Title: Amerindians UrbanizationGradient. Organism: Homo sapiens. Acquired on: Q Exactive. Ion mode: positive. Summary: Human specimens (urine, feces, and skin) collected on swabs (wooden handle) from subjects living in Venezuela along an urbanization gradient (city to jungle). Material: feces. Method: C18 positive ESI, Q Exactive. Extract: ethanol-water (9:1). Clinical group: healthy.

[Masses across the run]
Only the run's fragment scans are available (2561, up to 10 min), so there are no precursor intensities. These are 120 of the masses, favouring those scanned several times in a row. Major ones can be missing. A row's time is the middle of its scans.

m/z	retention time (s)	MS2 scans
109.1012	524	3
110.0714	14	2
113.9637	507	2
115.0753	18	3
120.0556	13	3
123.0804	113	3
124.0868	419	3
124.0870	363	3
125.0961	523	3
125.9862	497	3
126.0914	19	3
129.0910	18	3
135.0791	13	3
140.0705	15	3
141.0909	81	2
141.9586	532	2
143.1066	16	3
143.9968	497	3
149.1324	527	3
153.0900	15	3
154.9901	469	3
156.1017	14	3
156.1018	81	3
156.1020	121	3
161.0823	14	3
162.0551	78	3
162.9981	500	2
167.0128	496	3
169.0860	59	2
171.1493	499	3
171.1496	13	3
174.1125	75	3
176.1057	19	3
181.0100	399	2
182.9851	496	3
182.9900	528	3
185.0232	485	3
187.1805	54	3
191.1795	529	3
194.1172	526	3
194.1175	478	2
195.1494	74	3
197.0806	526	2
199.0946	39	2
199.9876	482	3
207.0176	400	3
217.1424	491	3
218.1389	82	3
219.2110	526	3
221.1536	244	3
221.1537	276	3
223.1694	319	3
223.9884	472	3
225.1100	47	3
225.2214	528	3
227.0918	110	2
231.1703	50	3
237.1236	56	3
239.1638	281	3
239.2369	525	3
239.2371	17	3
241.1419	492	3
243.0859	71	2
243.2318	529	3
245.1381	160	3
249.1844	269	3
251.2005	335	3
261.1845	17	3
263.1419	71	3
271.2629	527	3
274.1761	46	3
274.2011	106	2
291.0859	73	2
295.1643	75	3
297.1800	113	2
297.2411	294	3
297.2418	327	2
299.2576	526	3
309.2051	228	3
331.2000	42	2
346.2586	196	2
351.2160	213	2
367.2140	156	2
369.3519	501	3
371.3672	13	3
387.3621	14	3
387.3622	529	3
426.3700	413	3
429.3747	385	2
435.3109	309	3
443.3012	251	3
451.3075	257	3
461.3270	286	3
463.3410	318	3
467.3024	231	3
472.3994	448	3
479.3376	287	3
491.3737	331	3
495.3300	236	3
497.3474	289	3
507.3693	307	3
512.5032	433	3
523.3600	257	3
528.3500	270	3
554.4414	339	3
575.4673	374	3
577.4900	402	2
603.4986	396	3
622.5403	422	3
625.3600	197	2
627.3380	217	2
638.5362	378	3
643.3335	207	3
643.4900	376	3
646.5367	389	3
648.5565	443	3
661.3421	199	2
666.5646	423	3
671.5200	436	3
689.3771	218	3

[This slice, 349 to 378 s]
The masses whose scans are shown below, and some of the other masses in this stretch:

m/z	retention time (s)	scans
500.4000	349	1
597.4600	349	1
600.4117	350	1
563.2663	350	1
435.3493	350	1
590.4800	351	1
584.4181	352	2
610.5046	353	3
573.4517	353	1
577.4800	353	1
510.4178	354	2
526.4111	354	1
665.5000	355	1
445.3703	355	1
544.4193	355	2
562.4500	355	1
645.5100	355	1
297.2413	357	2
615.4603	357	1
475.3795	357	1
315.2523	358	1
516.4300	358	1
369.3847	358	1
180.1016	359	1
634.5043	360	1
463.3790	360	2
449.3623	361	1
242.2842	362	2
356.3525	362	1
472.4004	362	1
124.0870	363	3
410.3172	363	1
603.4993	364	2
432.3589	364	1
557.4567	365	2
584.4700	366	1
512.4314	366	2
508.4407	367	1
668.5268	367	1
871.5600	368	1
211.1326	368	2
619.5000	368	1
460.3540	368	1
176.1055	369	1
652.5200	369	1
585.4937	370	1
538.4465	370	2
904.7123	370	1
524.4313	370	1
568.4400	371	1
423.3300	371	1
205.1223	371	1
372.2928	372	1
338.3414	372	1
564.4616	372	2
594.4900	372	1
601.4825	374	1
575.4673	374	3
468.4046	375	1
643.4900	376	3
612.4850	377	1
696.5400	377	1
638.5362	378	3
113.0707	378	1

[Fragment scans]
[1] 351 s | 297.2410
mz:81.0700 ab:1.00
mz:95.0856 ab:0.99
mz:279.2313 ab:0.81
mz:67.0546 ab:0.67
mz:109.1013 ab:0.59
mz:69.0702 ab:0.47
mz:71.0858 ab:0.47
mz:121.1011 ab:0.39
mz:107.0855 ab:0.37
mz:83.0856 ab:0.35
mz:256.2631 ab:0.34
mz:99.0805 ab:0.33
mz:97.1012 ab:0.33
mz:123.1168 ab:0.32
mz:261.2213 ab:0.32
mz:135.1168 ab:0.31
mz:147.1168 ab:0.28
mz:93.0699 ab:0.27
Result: The ion is C18H33O3+. This scan alone may not settle the call.
Peak assignments: 67.0546 C5H7+; 69.0702 C5H9+; 71.0858 C5H11+; 81.0700 C6H9+; 83.0856 C6H11+; 93.0699 C7H9+; 95.0856 C7H11+; 97.1012 C7H13+; 99.0805 C6H11O+; 107.0855 C8H11+; 109.1013 C8H13+; 123.1168 C9H15+; 147.1168 C11H15+; 261.2213 C18H29O+; 279.2313 C18H31O2+

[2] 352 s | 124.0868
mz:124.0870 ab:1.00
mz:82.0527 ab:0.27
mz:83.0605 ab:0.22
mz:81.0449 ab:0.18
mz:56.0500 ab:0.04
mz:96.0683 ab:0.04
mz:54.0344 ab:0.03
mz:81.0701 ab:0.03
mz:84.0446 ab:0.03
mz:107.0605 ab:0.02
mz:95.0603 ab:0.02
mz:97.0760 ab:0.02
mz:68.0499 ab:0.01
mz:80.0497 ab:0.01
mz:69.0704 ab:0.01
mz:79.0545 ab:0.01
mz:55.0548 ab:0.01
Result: The ion is C6H10N3+.
Peak assignments: 54.0344 C3H4N+; 56.0500 C3H6N+; 68.0499 C4H6N+; 81.0449 C4H5N2+; 83.0605 C4H7N2+; 95.0603 C5H7N2+; 97.0760 C5H9N2+; 107.0605 C6H7N2+; 124.0870 C6H10N3+ (precursor)

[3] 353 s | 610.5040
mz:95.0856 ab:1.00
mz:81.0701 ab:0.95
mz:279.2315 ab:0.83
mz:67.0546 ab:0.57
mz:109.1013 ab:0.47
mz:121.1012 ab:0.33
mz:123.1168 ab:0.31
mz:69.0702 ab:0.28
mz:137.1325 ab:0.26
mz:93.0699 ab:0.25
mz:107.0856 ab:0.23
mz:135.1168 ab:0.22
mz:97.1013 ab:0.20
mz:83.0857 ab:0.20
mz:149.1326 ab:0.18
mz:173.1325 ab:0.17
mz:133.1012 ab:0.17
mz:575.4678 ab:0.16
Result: Tentatively the lipid FA 36:4;O4 (C36H64O6, [M+NH4]+).
Peak assignments: 67.0546 C5H7+; 69.0702 C5H9+; 81.0701 C6H9+; 83.0857 C6H11+; 93.0699 C7H9+; 95.0856 C7H11+; 97.1013 C7H13+; 107.0856 C8H11+; 109.1013 C8H13+; 123.1168 C9H15+; 137.1325 C10H17+; 149.1326 C11H17+; 173.1325 C13H17+; 279.2315 C18H31O2+; 575.4678 C36H63O5+

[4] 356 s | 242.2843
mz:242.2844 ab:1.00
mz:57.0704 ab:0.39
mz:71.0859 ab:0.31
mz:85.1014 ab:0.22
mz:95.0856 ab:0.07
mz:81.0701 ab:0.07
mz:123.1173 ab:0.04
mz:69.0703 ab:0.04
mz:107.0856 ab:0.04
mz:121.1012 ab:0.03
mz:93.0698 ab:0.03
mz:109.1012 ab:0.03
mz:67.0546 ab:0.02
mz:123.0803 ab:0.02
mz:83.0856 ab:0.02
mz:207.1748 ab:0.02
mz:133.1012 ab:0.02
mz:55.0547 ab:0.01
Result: The ion is C16H36N+.
Peak assignments: 57.0704 C4H9+; 69.0703 C5H9+; 71.0859 C5H11+; 83.0856 C6H11+; 85.1014 C6H13+; 242.2844 C16H36N+ (precursor)

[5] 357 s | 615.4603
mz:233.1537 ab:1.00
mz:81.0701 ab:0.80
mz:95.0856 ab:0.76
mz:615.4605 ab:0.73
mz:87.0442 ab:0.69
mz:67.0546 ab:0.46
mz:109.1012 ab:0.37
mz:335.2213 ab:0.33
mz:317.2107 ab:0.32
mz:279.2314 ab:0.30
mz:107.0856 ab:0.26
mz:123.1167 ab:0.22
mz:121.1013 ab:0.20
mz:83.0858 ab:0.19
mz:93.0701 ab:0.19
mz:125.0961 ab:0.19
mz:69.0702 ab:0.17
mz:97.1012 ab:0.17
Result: Comes out with scan 3, and the two masses fit one molecule, C36H64O6, as [M+NH4]+ there and [M+Na]+ here. So this ion is probably C36H64NaO6+.
Peak assignments: 67.0546 C5H7+; 69.0702 C5H9+; 81.0701 C6H9+; 83.0858 C6H11+; 87.0442 C4H7O2+; 93.0701 C7H9+; 95.0856 C7H11+; 97.1012 C7H13+; 107.0856 C8H11+; 109.1012 C8H13+; 123.1167 C9H15+; 125.0961 C8H13O+; 233.1537 C15H21O2+; 615.4605 C36H64NaO6+ (precursor)

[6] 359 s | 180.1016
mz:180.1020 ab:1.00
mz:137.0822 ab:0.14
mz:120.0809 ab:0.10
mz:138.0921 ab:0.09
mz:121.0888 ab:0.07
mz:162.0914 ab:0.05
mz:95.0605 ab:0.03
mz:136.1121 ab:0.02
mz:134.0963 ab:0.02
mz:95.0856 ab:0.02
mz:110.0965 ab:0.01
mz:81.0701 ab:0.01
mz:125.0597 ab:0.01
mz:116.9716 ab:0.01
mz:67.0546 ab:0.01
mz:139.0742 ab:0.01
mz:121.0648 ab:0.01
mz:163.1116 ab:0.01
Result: C10H14NO2+; most likely C10H13NO2 as [M+H]+. No structure assigned.
Peak assignments: 67.0546 C5H7+; 81.0701 C6H9+; 95.0856 C7H11+; 110.0965 C7H12N+; 120.0809 C8H10N+; 121.0648 C8H9O+; 125.0597 C7H9O2+; 134.0963 C9H12N+; 136.1121 C9H14N+; 138.0921 C8H12NO+; 162.0914 C10H12NO+; 180.1020 C10H14NO2+ (precursor)

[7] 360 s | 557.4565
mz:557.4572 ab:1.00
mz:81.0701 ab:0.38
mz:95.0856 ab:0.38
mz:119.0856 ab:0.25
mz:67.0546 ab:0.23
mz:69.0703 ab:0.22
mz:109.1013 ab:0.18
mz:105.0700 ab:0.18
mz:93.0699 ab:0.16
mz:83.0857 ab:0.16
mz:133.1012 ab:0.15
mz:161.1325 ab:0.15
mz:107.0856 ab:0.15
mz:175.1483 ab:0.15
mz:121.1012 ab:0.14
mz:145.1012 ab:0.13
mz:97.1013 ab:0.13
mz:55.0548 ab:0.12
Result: The ion is C36H61O4+.
Peak assignments: 55.0548 C4H7+; 67.0546 C5H7+; 69.0703 C5H9+; 81.0701 C6H9+; 83.0857 C6H11+; 93.0699 C7H9+; 95.0856 C7H11+; 97.1013 C7H13+; 105.0700 C8H9+; 107.0856 C8H11+; 109.1013 C8H13+; 119.0856 C9H11+; 145.1012 C11H13+; 161.1325 C12H17+; 175.1483 C13H19+; 557.4572 C36H61O4+ (precursor)

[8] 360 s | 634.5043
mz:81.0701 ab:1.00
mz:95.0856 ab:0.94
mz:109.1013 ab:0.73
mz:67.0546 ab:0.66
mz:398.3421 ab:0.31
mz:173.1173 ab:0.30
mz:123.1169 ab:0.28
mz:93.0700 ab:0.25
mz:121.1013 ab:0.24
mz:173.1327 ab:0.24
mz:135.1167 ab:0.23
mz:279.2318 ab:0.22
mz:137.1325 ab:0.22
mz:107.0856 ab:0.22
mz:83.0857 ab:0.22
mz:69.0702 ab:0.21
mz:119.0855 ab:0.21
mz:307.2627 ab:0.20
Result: The ion is best explained as C38H68NO6+.
Peak assignments: 67.0546 C5H7+; 69.0702 C5H9+; 81.0701 C6H9+; 83.0857 C6H11+; 93.0700 C7H9+; 95.0856 C7H11+; 107.0856 C8H11+; 109.1013 C8H13+; 119.0855 C9H11+; 123.1169 C9H15+; 137.1325 C10H17+; 173.1173 C9H17O3+; 173.1327 C13H17+; 279.2318 C18H31O2+; 307.2627 C20H35O2+; 398.3421 C27H44NO+

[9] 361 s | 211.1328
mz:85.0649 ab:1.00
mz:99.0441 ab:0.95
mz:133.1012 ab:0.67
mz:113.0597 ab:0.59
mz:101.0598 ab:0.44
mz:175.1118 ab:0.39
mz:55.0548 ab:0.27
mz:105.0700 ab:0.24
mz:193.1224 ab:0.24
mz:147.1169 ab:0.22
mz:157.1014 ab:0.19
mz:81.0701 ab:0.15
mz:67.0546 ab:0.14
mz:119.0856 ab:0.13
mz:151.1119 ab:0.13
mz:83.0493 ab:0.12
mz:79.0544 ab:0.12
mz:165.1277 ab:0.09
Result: The ion is C12H19O3+.
Peak assignments: 55.0548 C4H7+; 67.0546 C5H7+; 79.0544 C6H7+; 81.0701 C6H9+; 83.0493 C5H7O+; 85.0649 C5H9O+; 99.0441 C5H7O2+; 101.0598 C5H9O2+; 105.0700 C8H9+; 113.0597 C6H9O2+; 119.0856 C9H11+; 147.1169 C11H15+; 151.1119 C10H15O+; 157.1014 C12H13+; 165.1277 C11H17O+; 175.1118 C12H15O+; 193.1224 C12H17O2+

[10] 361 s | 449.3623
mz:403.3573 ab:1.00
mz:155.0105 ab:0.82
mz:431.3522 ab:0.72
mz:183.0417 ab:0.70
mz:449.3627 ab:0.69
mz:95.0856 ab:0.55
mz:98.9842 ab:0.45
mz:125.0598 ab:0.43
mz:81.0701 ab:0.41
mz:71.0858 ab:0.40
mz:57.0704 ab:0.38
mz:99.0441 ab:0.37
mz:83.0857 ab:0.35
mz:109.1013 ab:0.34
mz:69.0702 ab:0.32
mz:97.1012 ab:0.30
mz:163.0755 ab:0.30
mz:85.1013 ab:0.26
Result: The ion is C28H49O4+.
Ranked candidates for C28H48O4 [M+H]+: CC(=O)C1(O)C(C)=C(C)C(=O)C12CCC(CCCC(C)CCCC(C)CCCC(C)C)O2, p=0.20; none of these, p=0.80
Peak assignments: 57.0704 C4H9+; 69.0702 C5H9+; 71.0858 C5H11+; 81.0701 C6H9+; 83.0857 C6H11+; 85.1013 C6H13+; 95.0856 C7H11+; 97.1012 C7H13+; 99.0441 C5H7O2+; 109.1013 C8H13+; 125.0598 C7H9O2+; 163.0755 C10H11O2+; 403.3573 C27H47O2+; 431.3522 C28H47O3+; 449.3627 C28H49O4+ (precursor)

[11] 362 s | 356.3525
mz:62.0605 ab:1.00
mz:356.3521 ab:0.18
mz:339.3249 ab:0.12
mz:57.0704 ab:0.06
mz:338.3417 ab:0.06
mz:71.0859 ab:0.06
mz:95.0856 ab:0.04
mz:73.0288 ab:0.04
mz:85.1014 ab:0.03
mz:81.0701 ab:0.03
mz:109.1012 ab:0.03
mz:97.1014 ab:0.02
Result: Lipid: NAE 20:0 (C22H45NO2, [M+H]+). The spectrum gives chain length, not branching or attachment site.
Peak assignments: 57.0704 C4H9+; 62.0605 C2H8NO+; 71.0859 C5H11+; 95.0856 C7H11+; 338.3417 C22H44NO+; 339.3249 C22H43O2+; 356.3521 C22H46NO2+ (precursor)

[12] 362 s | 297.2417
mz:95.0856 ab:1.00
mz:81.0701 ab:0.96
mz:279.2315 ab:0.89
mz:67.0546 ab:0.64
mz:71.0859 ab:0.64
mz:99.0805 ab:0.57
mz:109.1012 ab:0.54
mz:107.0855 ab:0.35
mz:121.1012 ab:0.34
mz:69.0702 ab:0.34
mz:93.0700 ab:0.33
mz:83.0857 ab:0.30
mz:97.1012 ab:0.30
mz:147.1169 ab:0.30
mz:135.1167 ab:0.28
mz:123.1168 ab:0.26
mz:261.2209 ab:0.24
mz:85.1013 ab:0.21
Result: The ion is C18H33O3+.
Peak assignments: 67.0546 C5H7+; 69.0702 C5H9+; 71.0859 C5H11+; 81.0701 C6H9+; 83.0857 C6H11+; 85.1013 C6H13+; 93.0700 C7H9+; 95.0856 C7H11+; 97.1012 C7H13+; 99.0805 C6H11O+; 107.0855 C8H11+; 109.1012 C8H13+; 123.1168 C9H15+; 147.1169 C11H15+; 261.2209 C18H29O+; 279.2315 C18H31O2+

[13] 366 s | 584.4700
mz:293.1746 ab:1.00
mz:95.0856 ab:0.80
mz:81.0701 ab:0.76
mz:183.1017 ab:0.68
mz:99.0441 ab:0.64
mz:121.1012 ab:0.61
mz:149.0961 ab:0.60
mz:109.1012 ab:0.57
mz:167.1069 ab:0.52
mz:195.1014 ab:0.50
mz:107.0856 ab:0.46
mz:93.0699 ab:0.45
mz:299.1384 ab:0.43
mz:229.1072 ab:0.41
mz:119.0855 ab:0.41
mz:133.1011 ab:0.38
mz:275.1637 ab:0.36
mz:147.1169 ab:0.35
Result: Ranked ion formulas (unconfirmed): C37H62NO4+, score 0.16. By mass alone: 147.1169 C11H15+, 119.0855 C9H11+, 109.1012 C8H13+, 107.0856 C8H11+, 95.0856 C7H11+, 93.0699 C7H9+, 81.0701 C6H9+.

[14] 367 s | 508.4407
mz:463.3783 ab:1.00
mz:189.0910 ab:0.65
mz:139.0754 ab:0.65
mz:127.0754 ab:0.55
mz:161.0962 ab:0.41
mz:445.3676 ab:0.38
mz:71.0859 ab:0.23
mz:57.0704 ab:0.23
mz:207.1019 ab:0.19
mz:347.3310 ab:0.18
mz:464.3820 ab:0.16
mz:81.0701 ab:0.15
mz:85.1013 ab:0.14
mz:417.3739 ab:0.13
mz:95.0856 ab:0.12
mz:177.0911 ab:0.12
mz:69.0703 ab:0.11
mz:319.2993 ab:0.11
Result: By mass alone: 95.0856 C7H11+, 85.1013 C6H13+, 81.0701 C6H9+, 71.0859 C5H11+, 69.0703 C5H9+, 57.0704 C4H9+.

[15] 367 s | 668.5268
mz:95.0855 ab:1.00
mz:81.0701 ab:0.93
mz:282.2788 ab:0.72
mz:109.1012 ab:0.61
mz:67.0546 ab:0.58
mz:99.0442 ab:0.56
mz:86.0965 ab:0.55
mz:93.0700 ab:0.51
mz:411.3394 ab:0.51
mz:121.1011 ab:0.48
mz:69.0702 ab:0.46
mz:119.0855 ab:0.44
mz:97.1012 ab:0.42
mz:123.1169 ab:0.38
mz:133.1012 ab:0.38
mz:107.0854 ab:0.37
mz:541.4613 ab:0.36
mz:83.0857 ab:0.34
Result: Ranked ion formulas (unconfirmed): C42H70NO5+, score 0.30. By mass alone: 123.1169 C9H15+, 119.0855 C9H11+, 109.1012 C8H13+, 107.0854 C8H11+, 97.1012 C7H13+, 95.0855 C7H11+, 93.0700 C7H9+, 86.0965 C5H12N+, 83.0857 C6H11+, 81.0701 C6H9+, 69.0702 C5H9+, 67.0546 C5H7+.

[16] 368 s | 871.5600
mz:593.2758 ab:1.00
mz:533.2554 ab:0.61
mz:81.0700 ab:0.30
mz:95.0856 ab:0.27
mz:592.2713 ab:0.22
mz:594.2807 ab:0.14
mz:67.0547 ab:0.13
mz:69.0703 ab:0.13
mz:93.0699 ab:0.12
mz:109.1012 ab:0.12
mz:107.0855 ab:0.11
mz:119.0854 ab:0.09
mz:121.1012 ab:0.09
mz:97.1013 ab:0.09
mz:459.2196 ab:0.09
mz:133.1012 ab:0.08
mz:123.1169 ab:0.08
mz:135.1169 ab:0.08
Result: By mass alone: 123.1169 C9H15+, 119.0854 C9H11+, 109.1012 C8H13+, 107.0855 C8H11+, 97.1013 C7H13+, 95.0856 C7H11+, 93.0699 C7H9+, 81.0700 C6H9+, 69.0703 C5H9+, 67.0547 C5H7+.

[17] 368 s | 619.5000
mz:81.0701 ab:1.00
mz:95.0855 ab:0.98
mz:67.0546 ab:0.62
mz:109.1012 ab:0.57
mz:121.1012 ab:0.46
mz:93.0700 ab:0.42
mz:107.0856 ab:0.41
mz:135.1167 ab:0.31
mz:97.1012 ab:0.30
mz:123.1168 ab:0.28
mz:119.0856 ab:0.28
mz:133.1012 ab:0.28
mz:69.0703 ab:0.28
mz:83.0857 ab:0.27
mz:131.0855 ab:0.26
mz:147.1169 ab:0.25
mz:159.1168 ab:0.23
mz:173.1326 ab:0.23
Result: By mass alone: 173.1326 C13H17+, 159.1168 C12H15+, 147.1169 C11H15+, 131.0855 C10H11+, 123.1168 C9H15+, 119.0856 C9H11+, 109.1012 C8H13+, 107.0856 C8H11+, 97.1012 C7H13+, 95.0855 C7H11+, 93.0700 C7H9+, 83.0857 C6H11+, 81.0701 C6H9+, 69.0703 C5H9+, 67.0546 C5H7+.

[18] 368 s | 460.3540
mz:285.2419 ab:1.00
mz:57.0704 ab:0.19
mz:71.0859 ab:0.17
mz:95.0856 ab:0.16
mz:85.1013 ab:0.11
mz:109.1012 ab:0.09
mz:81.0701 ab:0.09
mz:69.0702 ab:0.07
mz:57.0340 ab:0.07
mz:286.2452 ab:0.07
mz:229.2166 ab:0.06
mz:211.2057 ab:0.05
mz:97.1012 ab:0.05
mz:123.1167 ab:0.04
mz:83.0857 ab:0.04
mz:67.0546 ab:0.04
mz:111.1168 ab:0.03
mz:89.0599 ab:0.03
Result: Ranked ion formulas (unconfirmed): C25H51NO4P+, score 0.40; C27H46N3O3+, score 0.30. By mass alone: 109.1012 C8H13+, 95.0856 C7H11+, 85.1013 C6H13+, 81.0701 C6H9+, 71.0859 C5H11+, 69.0702 C5H9+, 57.0704 C4H9+, 57.0340 C3H5O+.

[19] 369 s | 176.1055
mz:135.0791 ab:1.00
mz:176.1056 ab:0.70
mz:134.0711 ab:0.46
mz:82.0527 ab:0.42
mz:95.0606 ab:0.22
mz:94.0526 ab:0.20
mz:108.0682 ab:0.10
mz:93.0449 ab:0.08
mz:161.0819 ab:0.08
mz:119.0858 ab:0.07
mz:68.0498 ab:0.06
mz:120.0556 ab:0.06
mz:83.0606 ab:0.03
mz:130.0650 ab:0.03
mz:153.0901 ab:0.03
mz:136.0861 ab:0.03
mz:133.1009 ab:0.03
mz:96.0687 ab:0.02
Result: By mass alone: 119.0858 C9H11+, 68.0498 C4H6N+.

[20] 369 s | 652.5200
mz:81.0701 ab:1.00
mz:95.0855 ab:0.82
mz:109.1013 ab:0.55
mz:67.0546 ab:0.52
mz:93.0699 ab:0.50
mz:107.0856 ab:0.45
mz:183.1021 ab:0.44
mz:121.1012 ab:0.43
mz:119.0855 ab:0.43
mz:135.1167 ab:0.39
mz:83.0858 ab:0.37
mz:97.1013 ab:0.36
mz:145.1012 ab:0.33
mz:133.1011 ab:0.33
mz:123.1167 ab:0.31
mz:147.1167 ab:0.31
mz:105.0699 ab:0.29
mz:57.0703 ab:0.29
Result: By mass alone: 147.1167 C11H15+, 145.1012 C11H13+, 123.1167 C9H15+, 119.0855 C9H11+, 109.1013 C8H13+, 107.0856 C8H11+, 105.0699 C8H9+, 97.1013 C7H13+, 95.0855 C7H11+, 93.0699 C7H9+, 83.0858 C6H11+, 81.0701 C6H9+, 67.0546 C5H7+, 57.0703 C4H9+.

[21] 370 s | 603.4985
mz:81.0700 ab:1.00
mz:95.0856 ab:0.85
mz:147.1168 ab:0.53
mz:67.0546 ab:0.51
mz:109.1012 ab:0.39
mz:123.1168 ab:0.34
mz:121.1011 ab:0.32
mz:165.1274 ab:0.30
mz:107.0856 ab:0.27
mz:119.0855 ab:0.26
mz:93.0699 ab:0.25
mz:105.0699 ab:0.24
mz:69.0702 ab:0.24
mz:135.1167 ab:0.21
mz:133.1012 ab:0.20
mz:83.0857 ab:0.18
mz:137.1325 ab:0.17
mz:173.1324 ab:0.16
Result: Best ion formula, uncertain: C38H67O5+.
Peak assignments: 67.0546 C5H7+; 69.0702 C5H9+; 81.0700 C6H9+; 83.0857 C6H11+; 93.0699 C7H9+; 95.0856 C7H11+; 105.0699 C8H9+; 107.0856 C8H11+; 109.1012 C8H13+; 119.0855 C9H11+; 123.1168 C9H15+; 137.1325 C10H17+; 147.1168 C11H15+; 165.1274 C11H17O+; 173.1324 C13H17+

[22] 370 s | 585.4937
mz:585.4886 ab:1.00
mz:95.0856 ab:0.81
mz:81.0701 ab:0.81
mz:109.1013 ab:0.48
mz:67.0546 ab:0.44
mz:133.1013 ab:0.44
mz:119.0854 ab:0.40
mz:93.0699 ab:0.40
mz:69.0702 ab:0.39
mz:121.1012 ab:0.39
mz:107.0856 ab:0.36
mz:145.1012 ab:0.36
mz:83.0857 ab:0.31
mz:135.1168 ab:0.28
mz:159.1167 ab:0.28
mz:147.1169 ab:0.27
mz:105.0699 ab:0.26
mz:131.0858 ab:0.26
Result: Ranked ion formulas (unconfirmed): C32H65N4O5+, score 0.09. By mass alone: 159.1167 C12H15+, 147.1169 C11H15+, 145.1012 C11H13+, 131.0858 C10H11+, 119.0854 C9H11+, 109.1013 C8H13+, 107.0856 C8H11+, 105.0699 C8H9+, 95.0856 C7H11+, 93.0699 C7H9+, 83.0857 C6H11+, 81.0701 C6H9+, 69.0702 C5H9+, 67.0546 C5H7+.

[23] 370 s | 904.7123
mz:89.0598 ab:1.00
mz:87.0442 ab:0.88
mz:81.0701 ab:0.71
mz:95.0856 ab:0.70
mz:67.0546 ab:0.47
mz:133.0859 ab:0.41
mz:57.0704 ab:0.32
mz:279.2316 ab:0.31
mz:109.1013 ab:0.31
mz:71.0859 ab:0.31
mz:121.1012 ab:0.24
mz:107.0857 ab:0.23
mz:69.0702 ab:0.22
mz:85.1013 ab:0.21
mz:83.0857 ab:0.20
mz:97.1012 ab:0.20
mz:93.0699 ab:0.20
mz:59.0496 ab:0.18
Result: By mass alone: 109.1013 C8H13+, 107.0857 C8H11+, 97.1012 C7H13+, 95.0856 C7H11+, 93.0699 C7H9+, 89.0598 C4H9O2+, 87.0442 C4H7O2+, 85.1013 C6H13+, 83.0857 C6H11+, 81.0701 C6H9+, 71.0859 C5H11+, 69.0702 C5H9+, 67.0546 C5H7+, 59.0496 C3H7O+, 57.0704 C4H9+.

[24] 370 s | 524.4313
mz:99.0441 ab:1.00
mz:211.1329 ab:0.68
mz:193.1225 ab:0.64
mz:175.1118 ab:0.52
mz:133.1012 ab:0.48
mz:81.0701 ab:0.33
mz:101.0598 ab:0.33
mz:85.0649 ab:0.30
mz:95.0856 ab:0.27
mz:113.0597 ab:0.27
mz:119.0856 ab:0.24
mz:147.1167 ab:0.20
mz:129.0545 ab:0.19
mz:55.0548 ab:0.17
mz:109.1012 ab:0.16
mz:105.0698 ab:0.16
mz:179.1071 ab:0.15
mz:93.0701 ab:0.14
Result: C31H58NO5+; most likely C31H54O5 as [M+NH4]+. No structure assigned.
Peak assignments: 55.0548 C4H7+; 81.0701 C6H9+; 85.0649 C5H9O+; 93.0701 C7H9+; 95.0856 C7H11+; 99.0441 C5H7O2+; 101.0598 C5H9O2+; 105.0698 C8H9+; 109.1012 C8H13+; 113.0597 C6H9O2+; 119.0856 C9H11+; 129.0545 C6H9O3+; 147.1167 C11H15+; 175.1118 C12H15O+; 179.1071 C11H15O2+; 193.1225 C12H17O2+; 211.1329 C12H19O3+

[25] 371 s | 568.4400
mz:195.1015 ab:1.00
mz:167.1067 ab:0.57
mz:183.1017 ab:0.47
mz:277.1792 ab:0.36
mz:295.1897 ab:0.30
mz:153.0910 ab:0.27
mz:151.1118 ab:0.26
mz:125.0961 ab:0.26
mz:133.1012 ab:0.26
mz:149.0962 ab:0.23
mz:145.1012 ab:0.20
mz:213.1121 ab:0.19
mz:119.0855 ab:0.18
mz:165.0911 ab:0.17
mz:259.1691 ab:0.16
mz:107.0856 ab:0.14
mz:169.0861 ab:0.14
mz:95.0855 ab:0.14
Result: Ranked ion formulas (unconfirmed): C29H62NO9+, score 0.34. By mass alone: 145.1012 C11H13+, 119.0855 C9H11+, 107.0856 C8H11+, 95.0855 C7H11+.

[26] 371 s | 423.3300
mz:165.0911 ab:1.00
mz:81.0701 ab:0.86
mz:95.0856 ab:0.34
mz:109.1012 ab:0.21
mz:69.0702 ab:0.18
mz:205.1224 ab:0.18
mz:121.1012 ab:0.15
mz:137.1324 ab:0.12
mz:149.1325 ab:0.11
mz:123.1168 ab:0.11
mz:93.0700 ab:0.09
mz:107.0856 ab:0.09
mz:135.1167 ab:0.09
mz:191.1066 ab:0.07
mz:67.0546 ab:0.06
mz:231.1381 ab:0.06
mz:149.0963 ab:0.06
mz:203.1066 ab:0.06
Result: Ranked ion formulas (unconfirmed): C22H47O7+, score 0.44. By mass alone: 149.1325 C11H17+, 137.1324 C10H17+, 123.1168 C9H15+, 109.1012 C8H13+, 107.0856 C8H11+, 95.0856 C7H11+, 93.0700 C7H9+, 81.0701 C6H9+, 69.0702 C5H9+, 67.0546 C5H7+.

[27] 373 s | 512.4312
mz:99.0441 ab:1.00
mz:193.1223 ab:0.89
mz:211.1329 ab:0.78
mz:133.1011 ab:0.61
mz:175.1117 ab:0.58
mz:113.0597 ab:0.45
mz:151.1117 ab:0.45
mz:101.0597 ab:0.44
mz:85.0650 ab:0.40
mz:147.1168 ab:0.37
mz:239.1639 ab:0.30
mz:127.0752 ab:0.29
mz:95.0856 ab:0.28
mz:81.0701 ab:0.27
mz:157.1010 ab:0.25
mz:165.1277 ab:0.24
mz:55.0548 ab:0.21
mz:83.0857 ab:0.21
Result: C30H58NO5+; most likely C30H54O5 as [M+NH4]+. No structure assigned.
Peak assignments: 55.0548 C4H7+; 81.0701 C6H9+; 83.0857 C6H11+; 85.0650 C5H9O+; 95.0856 C7H11+; 99.0441 C5H7O2+; 101.0597 C5H9O2+; 113.0597 C6H9O2+; 127.0752 C7H11O2+; 147.1168 C11H15+; 151.1117 C10H15O+; 157.1010 C12H13+; 165.1277 C11H17O+; 175.1117 C12H15O+; 193.1223 C12H17O2+; 211.1329 C12H19O3+; 239.1639 C14H23O3+

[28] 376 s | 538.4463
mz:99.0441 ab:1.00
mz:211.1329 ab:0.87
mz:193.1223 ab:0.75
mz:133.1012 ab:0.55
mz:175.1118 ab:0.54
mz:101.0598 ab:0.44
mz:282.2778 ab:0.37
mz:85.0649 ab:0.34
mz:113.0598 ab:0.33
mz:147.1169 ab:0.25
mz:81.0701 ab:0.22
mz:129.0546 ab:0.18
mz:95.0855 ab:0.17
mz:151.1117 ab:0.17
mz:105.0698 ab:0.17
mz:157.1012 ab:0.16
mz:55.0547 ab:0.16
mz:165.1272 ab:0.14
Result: Best ion formula, uncertain: C32H60NO5+. This scan alone may not settle the call.
Peak assignments: 55.0547 C4H7+; 81.0701 C6H9+; 85.0649 C5H9O+; 95.0855 C7H11+; 99.0441 C5H7O2+; 101.0598 C5H9O2+; 105.0698 C8H9+; 113.0598 C6H9O2+; 129.0546 C6H9O3+; 147.1169 C11H15+; 151.1117 C10H15O+; 157.1012 C12H13+; 165.1272 C11H17O+; 175.1118 C12H15O+; 193.1223 C12H17O2+; 211.1329 C12H19O3+; 282.2778 C18H36NO+

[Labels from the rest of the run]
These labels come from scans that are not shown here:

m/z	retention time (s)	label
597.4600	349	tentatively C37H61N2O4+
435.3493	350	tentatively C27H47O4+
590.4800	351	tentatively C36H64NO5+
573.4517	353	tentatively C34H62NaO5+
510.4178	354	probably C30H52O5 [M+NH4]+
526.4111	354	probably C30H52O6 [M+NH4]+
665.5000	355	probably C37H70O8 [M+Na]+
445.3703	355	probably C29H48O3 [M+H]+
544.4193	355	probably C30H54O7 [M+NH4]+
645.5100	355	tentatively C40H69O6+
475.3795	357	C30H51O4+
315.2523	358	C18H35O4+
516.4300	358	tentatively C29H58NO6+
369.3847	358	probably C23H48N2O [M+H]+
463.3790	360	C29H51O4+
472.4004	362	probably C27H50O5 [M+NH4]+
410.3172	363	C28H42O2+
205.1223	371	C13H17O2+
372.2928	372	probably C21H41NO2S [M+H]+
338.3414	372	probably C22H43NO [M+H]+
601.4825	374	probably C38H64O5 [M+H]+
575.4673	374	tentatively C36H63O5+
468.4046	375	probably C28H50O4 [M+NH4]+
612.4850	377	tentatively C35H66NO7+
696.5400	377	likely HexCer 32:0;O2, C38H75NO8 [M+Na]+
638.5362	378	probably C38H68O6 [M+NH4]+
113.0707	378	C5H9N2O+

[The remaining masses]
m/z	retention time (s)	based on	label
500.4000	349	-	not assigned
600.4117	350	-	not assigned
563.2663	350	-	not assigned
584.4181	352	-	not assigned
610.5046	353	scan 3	tentatively FA 36:4;O4, C36H64O6 [M+NH4]+
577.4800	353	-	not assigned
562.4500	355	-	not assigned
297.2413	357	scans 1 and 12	probably C18H33O3+
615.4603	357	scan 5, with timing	probably [M+Na]+ of the molecule that gives 610.5046 (tentatively FA 36:4;O4)
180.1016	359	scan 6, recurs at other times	probably C10H13NO2 [M+H]+ (perhaps background, or a peak's tail)
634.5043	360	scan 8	C38H68NO6+
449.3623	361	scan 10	C28H49O4+
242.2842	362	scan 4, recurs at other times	C16H36N+ (perhaps background, or a peak's tail)
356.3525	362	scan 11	NAE 20:0, C22H45NO2 [M+H]+
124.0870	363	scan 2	C6H10N3+
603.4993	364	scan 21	tentatively C38H67O5+
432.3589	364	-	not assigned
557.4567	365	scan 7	C36H61O4+
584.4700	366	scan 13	not assigned
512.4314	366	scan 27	probably C30H54O5 [M+NH4]+
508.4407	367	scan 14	not assigned
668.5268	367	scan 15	not assigned
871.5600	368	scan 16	not assigned
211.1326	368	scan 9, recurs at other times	C12H19O3+ (perhaps background, or a peak's tail)
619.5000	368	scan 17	not assigned
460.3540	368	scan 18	not assigned
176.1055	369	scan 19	not assigned
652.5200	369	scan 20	not assigned
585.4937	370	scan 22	not assigned
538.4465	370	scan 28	tentatively C32H60NO5+
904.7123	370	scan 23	not assigned
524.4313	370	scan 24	probably C31H54O5 [M+NH4]+
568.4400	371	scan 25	not assigned
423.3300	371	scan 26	not assigned
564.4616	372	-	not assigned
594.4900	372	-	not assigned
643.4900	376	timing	probably [M+Na]+ of the molecule that gives 638.5362 (C38H68O6)

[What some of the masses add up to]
- At 353 s, 2 masses probably come from one molecule, tentatively FA 36:4;O4 (C36H64O6): 610.5046 [M+NH4]+ and 615.4603 [M+Na]+.
- At 378 s, 2 masses probably come from one molecule, C38H68O6: 638.5362 [M+NH4]+ and 643.4900 [M+Na]+.